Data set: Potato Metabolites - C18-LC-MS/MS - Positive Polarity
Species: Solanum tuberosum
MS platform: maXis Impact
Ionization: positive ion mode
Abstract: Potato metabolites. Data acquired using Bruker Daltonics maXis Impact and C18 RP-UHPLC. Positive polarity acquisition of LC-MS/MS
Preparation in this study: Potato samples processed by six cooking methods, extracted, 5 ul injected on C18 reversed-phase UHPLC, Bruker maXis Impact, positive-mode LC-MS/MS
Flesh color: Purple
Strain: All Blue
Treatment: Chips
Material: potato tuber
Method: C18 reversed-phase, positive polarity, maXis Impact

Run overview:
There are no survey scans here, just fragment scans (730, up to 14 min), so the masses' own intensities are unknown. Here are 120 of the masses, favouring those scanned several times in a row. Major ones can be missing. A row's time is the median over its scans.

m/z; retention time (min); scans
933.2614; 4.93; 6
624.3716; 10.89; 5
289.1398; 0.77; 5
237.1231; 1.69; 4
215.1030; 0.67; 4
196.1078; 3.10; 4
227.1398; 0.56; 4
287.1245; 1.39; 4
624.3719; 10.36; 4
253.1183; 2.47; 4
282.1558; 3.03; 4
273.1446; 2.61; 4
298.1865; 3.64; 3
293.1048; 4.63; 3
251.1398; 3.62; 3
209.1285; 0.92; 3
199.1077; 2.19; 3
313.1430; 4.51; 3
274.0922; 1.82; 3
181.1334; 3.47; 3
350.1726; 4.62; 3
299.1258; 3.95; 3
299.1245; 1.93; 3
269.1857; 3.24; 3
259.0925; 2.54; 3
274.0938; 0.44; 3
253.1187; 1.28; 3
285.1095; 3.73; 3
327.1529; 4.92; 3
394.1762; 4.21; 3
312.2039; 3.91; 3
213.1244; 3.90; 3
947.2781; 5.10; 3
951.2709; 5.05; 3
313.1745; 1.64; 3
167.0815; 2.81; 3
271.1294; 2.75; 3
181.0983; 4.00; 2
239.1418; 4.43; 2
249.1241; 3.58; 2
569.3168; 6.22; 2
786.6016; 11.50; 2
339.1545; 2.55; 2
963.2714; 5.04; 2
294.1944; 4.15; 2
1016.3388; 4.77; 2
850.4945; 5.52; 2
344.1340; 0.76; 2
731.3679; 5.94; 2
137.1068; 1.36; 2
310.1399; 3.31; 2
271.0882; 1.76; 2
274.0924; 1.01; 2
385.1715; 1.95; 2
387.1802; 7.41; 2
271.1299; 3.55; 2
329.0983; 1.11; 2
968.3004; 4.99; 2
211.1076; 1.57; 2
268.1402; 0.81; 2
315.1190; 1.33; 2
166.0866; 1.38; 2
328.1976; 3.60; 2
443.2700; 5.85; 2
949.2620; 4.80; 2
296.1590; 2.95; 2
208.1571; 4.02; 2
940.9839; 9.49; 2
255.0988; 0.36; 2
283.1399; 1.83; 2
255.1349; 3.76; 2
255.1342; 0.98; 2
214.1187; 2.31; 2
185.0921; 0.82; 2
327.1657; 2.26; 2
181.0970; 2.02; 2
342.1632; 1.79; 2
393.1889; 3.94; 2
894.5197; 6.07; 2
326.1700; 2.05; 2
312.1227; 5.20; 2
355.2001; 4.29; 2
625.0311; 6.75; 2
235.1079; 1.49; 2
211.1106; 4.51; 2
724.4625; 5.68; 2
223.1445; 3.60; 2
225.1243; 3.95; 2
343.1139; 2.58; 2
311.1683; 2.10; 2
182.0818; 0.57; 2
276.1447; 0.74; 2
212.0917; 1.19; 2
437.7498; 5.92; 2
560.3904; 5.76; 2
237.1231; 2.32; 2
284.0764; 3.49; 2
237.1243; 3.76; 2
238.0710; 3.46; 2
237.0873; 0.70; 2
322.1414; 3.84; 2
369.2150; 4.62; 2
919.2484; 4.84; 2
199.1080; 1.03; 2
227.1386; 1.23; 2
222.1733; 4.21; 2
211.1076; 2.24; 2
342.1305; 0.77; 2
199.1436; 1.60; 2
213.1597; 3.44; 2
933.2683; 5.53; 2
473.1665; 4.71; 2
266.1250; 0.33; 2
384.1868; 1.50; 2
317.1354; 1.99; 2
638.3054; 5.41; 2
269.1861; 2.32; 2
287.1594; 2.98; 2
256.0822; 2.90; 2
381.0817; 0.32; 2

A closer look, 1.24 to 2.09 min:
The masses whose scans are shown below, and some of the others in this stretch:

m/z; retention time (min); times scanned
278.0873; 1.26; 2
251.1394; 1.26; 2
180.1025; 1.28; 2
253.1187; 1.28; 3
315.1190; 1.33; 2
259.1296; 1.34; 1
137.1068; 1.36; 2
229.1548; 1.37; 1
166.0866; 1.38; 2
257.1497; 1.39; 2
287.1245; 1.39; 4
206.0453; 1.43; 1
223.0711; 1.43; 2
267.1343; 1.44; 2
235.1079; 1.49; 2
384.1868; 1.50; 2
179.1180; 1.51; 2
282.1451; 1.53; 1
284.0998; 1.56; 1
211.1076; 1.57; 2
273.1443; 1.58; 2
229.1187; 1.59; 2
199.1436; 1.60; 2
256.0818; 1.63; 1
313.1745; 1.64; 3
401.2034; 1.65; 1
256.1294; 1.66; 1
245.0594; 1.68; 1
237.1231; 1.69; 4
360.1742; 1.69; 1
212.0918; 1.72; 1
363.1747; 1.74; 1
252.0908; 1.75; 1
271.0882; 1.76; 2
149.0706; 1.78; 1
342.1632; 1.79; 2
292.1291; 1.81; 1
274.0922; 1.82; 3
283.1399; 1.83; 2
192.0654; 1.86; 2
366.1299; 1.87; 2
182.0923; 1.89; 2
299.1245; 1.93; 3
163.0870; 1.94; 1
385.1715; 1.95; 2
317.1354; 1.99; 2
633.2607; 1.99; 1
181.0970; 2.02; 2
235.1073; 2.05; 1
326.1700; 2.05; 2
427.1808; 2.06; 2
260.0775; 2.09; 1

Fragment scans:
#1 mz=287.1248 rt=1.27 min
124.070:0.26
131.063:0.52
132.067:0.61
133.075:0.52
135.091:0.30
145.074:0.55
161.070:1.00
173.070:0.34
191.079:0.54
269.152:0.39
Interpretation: Fragment formulas: 161.070 C9H9N2O+, 133.075 C8H9N2+. Best ion formula, uncertain: C12H19N2O6+. (p = 0.57)

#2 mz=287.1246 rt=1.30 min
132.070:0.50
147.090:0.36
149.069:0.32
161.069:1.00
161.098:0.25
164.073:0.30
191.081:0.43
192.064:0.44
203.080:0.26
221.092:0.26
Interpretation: Composition C12H19N2O6+; not identified further. This scan alone may not settle the call.

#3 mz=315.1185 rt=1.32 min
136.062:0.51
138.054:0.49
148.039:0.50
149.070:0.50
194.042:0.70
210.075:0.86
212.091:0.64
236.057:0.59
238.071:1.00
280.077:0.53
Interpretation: Composition C13H19N2O7+; not identified further. (p = 0.94)

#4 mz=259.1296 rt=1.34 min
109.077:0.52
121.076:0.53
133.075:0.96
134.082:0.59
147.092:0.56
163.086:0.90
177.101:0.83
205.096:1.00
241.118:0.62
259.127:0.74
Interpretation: Fragments: 241.118 C11H17N2O4+, 205.096 C11H13N2O2+, 163.086 C9H11N2O+, 147.092 C9H11N2+, 133.075 C8H9N2+, 121.076 C7H9N2+. Likely formula C11H18N2O5 ([M+H]+, ion C11H19N2O5+). (p = 0.95).
Ranked candidates for C11H18N2O5 [M+H]+: 4-[5-(2,3-dihydroxypropyl)pyrazin-2-yl]butane-1,2,3-triol, OCC(O)Cc1cnc(CC(O)C(O)CO)cn1, p=0.06; 4-[6-(2,3-dihydroxypropyl)pyrazin-2-yl]butane-1,2,3-triol, OCC(O)Cc1cncc(CC(O)C(O)CO)n1, p=0.05; not listed, p=0.89

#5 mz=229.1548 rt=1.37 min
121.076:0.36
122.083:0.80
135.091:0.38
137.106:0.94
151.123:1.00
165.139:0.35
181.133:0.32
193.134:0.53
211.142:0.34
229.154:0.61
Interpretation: Fragments: 193.134 C11H17N2O+, 165.139 C10H17N2+, 151.123 C9H15N2+, 137.106 C8H13N2+, 135.091 C8H11N2+, 121.076 C7H9N2+. Likely formula C11H20N2O3 ([M+H]+, ion C11H21N2O3+). (p = 0.96)

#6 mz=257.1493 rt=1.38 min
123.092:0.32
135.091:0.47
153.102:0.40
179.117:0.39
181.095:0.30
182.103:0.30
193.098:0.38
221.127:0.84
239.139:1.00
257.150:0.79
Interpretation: Fragment formulas: 239.139 C12H19N2O3+, 221.127 C12H17N2O2+, 153.102 C8H13N2O+, 135.091 C8H11N2+. Best ion formula, uncertain: C12H21N2O4+. (p = 0.64).
Ranked candidates for C12H20N2O4 [M+H]+: 4-[5-(3,4-dihydroxybutyl)pyrazin-2-yl]butane-1,2-diol, OCC(O)CCc1cnc(CCC(O)CO)cn1, p=0.12; not listed, p=0.88

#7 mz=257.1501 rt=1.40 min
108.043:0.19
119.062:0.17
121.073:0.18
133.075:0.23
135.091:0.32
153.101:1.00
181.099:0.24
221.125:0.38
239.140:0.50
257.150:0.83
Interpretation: Mass differences fit H2O to 239.140. Best ion formula, uncertain: C12H21N2O4+. This scan alone may not settle the call.

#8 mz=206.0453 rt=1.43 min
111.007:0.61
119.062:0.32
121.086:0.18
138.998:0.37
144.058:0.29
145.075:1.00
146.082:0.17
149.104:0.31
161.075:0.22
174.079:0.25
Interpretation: Best ion formula, uncertain: C10H8NO4+. This ion alone may not settle the call. Much of the strong signal is not assigned to this ion.

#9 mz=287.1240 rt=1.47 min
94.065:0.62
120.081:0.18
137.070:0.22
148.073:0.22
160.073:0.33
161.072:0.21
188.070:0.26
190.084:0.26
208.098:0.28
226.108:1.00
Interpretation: Fragments: 226.108 C11H16NO4+, 94.065 C6H8N+. Likely formula C12H18N2O6 ([M+H]+, ion C12H19N2O6+). (p = 0.90)

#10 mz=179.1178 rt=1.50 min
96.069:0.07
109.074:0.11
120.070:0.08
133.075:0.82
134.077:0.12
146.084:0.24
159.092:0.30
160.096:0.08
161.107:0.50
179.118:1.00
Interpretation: Assigned ions: 161.107 C10H13N2+, 133.075 C8H9N2+. Composition C10H15N2O+; not identified further. (p = 0.99)

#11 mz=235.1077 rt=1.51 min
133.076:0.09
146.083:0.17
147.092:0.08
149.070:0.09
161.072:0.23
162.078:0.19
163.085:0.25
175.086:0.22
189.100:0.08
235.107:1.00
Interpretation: Assigned product ions: 163.085 C9H11N2O+, 161.072 C9H9N2O+. Composition C12H15N2O3+; not identified further. (p = 1.00)

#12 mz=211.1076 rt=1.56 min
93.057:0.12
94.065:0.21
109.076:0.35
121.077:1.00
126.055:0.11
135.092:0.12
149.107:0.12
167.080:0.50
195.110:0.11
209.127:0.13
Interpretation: Fragments: 167.080 C8H11N2O2+, 135.092 C8H11N2+, 109.076 C6H9N2+, 94.065 C6H8N+. Likely formula C10H14N2O3 ([M+H]+, ion C10H15N2O3+). (p = 0.83)

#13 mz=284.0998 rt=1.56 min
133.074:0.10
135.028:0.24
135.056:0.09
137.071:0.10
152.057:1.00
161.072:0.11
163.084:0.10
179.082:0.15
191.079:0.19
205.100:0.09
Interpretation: Mass differences fit C5H8O4 to 152.057. Assigned product ions: 179.082 C9H11N2O2+, 161.072 C9H9N2O+, 152.057 C5H6N5O+, 137.071 C7H9N2O+, 135.056 C7H7N2O+, 135.028 C4H7O5+. Likely formula C10H13N5O5 ([M+H]+, ion C10H14N5O5+). (p = 0.72).
Ranked candidates for C10H13N5O5 [M+H]+: Guanosine, Nc1nc2c(ncn2C2OC(CO)C(O)C2O)c(=O)[nH]1, p=0.10; not listed, p=0.90

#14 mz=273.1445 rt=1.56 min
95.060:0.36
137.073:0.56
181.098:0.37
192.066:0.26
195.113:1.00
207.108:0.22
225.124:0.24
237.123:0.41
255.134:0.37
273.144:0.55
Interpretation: Mass differences fit H2O to 255.134, 2 H2O to 237.123. Best ion formula, uncertain: C12H21N2O5+. This scan alone may not settle the call. (p = 0.73)

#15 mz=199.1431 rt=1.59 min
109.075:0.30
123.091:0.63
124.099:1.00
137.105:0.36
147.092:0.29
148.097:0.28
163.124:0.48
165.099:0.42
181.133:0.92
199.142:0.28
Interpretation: Peaks explained: 181.133 C10H17N2O+, 123.091 C7H11N2+, 109.075 C6H9N2+. Likely formula C10H18N2O2 ([M+H]+, ion C10H19N2O2+). (p = 0.96)

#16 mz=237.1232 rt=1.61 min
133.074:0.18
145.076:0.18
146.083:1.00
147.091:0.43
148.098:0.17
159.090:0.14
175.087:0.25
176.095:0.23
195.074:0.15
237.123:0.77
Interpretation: Best ion formula, uncertain: C12H17N2O3+. (p = 0.84)

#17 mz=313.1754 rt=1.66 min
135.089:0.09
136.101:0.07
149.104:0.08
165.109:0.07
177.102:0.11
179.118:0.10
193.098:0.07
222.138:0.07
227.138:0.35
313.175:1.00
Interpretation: Candidate ion formulas, none certain: C15H25N2O5+, score 0.27.

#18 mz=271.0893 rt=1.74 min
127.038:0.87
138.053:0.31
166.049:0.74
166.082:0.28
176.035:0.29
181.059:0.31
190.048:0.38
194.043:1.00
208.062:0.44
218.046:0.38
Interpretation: No annotation.

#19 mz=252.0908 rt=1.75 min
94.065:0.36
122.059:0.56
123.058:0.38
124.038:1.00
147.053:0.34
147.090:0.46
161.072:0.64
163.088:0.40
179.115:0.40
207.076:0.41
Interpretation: Low-mass fragments fit 94.065 C6H8N+.

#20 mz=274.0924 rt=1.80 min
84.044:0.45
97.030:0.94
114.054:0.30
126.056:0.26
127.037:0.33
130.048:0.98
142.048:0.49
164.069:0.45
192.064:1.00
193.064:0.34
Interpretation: Best ion formula, uncertain: C11H16NO7+. This scan alone may not settle the call.

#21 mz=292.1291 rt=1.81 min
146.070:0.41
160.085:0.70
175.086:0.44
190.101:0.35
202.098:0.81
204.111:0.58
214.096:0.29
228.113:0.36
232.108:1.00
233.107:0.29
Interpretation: Mass differences fit C2H4O2 to 232.108, CH2O2 + H2O to 228.113, C5H8O4 to 160.085, C6H10O4 to 146.070. Likely formula C14H17N3O4 ([M+H]+, ion C14H18N3O4+). (p = 0.82)

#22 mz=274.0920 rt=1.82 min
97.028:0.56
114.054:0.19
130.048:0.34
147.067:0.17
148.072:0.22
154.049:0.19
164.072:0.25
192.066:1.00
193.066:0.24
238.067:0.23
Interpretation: Fragments: 192.066 C10H10NO3+, 164.072 C9H10NO2+, 114.054 C5H8NO2+, 97.028 C5H5O2+. Composition C11H16NO7+; not identified further. (p = 0.99).
Ranked candidates for C11H17NO8 [M+H-H2O]+: O=C(O)C1CCC(=O)N1CC1(O)OCC(O)C(O)C1O, p=0.08; N-Fructosyl pyroglutamate, O=C(O)C1CCC(=O)N1CC1(O)OC(CO)C(O)C1O, p=0.07; not listed, p=0.85

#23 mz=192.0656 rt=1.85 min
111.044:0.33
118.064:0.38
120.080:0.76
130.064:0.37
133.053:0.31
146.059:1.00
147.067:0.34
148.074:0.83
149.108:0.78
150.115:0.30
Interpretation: Assigned ions: 148.074 C9H10NO+, 146.059 C9H8NO+. Likely formula C10H9NO3 ([M+H]+, ion C10H10NO3+).

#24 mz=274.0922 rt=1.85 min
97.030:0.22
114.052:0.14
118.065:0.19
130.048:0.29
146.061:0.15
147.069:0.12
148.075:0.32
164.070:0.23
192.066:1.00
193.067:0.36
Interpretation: Composition C11H16NO7+; not identified further. This scan alone may not settle the call. (p = 0.97).
Ranked candidates for C11H17NO8 [M+H-H2O]+: O=C(O)C1CCC(=O)N1CC1(O)OCC(O)C(O)C1O, p=0.07; N-Fructosyl pyroglutamate, O=C(O)C1CCC(=O)N1CC1(O)OC(CO)C(O)C1O, p=0.07; not listed, p=0.86

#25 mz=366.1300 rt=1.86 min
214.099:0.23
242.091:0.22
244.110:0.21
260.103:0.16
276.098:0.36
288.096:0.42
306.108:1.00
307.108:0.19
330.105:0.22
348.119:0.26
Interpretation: Mass differences fit H2O to 348.119, C2H4O2 to 306.108. Fragment formulas: 348.119 C16H18N3O6+, 306.108 C14H16N3O5+, 288.096 C14H14N3O4+, 276.098 C13H14N3O4+. Likely formula C16H19N3O7 ([M+H]+, ion C16H20N3O7+). (p = 0.85)

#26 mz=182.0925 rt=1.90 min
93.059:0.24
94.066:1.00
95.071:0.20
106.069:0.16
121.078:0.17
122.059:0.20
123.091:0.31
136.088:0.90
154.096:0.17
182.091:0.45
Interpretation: Mass differences fit CO to 154.096, CH2O2 to 136.088. Fragments: 154.096 C7H12N3O+, 136.088 C7H10N3+, 123.091 C7H11N2+, 122.059 C7H8NO+, 94.066 C6H8N+. Likely formula C8H11N3O2 ([M+H]+, ion C8H12N3O2+). (p = 0.85).
Ranked candidates for C8H11N3O2 [M+H]+: caricotamide, NC(=O)CN1C=CCC(C(N)=O)=C1, p=0.06; 3-amino-5-hydroxy-4,5,6,7-tetrahydroindazole-1-carbaldehyde, Nc1nn(C=O)c2c1CC(O)CC2, p=0.05; not listed, p=0.89

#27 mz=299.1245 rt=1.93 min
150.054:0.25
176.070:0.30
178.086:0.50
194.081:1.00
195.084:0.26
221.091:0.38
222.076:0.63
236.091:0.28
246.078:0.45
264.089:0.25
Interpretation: Fragments: 222.076 C11H12NO4+, 194.081 C10H12NO3+. Best ion formula, uncertain: C13H19N2O6+. (p = 0.81)

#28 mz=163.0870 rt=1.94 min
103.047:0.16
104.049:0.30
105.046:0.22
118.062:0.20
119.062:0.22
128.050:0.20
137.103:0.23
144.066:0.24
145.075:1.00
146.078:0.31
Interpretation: Mass differences fit H2O + NH3 to 128.050. Assigned product ions: 145.075 C9H9N2+, 128.050 C9H6N+, 104.049 C7H6N+. Likely formula C9H10N2O ([M+H]+, ion C9H11N2O+). Much of the strong signal is not assigned to this ion.

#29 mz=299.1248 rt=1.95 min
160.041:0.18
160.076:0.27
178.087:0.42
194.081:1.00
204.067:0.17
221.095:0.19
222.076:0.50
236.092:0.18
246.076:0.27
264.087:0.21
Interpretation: Mass differences fit H2O + NH3 to 264.087. Peaks explained: 222.076 C11H12NO4+, 194.081 C10H12NO3+, 178.087 C10H12NO2+. Best ion formula, uncertain: C13H19N2O6+. (p = 0.81)

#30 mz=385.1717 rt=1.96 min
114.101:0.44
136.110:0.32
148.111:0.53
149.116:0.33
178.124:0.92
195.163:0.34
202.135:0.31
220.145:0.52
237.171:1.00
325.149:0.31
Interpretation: Mass differences fit C2H4O2 to 325.149. Low-mass fragments fit 114.101 C5H12N3+.

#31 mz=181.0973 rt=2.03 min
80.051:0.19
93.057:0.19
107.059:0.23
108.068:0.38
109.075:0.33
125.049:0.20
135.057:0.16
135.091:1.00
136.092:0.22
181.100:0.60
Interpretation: Mass differences fit CH2O2 to 135.091. Low-mass fragments fit 135.091 C8H11N2+.

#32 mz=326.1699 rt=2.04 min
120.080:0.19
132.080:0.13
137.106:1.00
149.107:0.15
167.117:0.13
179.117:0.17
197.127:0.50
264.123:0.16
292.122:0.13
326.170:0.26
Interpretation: Assigned product ions: 197.127 C10H17N2O2+, 179.117 C10H15N2O+, 137.106 C8H13N2+, 120.080 C8H10N+. C15H24N3O5+ fits the precursor's mass; [M+H]+ of C15H23N3O5. Structure not assigned.

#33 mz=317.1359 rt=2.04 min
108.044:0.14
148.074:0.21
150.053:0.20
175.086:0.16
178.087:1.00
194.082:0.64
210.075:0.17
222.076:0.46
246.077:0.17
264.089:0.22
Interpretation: Fragment formulas: 222.076 C11H12NO4+, 194.082 C10H12NO3+, 178.087 C10H12NO2+. Best ion formula, uncertain: C13H21N2O7+. (p = 0.61)

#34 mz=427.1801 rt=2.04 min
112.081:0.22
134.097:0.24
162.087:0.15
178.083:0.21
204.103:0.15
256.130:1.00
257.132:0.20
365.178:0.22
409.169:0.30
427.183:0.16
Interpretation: Mass differences fit H2O to 409.169. Low-mass fragments fit 134.097 C9H12N+. Candidate ion formulas, none certain: C22H24FN4O4+, score 0.27.

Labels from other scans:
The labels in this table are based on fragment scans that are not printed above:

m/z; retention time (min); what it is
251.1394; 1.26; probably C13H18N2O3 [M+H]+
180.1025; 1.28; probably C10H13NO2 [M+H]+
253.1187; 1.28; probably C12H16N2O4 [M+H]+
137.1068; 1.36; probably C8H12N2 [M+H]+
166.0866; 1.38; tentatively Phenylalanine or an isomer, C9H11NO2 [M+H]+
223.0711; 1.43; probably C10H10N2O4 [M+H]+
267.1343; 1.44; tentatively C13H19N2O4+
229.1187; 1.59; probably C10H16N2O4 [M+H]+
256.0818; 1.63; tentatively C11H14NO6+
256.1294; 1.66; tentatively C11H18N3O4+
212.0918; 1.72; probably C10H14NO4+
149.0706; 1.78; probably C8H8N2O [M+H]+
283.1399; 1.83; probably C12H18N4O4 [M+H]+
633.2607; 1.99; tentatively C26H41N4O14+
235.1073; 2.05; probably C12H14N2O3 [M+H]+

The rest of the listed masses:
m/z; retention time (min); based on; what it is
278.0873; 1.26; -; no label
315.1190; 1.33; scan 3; C13H19N2O7+
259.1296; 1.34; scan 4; probably C11H18N2O5 [M+H]+
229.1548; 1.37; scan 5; probably C11H20N2O3 [M+H]+
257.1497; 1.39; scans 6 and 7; tentatively C12H21N2O4+
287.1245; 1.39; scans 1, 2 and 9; probably C12H18N2O6 [M+H]+
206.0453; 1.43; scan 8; tentatively C10H8NO4+ (the spectrum may be mixed)
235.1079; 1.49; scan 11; C12H15N2O3+
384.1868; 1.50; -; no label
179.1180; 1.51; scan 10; C10H15N2O+
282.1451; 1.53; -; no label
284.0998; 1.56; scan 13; probably C10H13N5O5 [M+H]+
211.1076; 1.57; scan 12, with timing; probably [M+H-H2O]+ of the molecule that gives 229.1187 (C10H16N2O4)
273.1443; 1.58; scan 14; tentatively C12H21N2O5+
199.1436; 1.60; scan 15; probably C10H18N2O2 [M+H]+
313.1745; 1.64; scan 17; no label
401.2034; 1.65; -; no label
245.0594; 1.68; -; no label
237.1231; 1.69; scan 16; tentatively C12H17N2O3+
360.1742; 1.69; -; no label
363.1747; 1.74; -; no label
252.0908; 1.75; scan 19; no label
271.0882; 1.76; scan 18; no label
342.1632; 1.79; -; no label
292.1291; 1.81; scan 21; probably C14H17N3O4 [M+H]+
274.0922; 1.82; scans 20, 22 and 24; tentatively C11H16NO7+
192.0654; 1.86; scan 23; probably C10H9NO3 [M+H]+
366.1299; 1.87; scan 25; probably C16H19N3O7 [M+H]+
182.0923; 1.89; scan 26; probably C8H11N3O2 [M+H]+
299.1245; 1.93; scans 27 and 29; tentatively C13H19N2O6+
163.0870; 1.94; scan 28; probably C9H10N2O [M+H]+ (the spectrum may be mixed)
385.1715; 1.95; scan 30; no label
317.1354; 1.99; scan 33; tentatively C13H21N2O7+
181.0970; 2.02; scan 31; no label
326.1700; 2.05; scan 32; probably C15H23N3O5 [M+H]+
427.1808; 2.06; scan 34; no label
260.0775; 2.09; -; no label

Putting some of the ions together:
- At 1.59 min, 2 masses probably come from one molecule, C10H16N2O4: 229.1187 [M+H]+ and 211.1076 [M+H-H2O]+.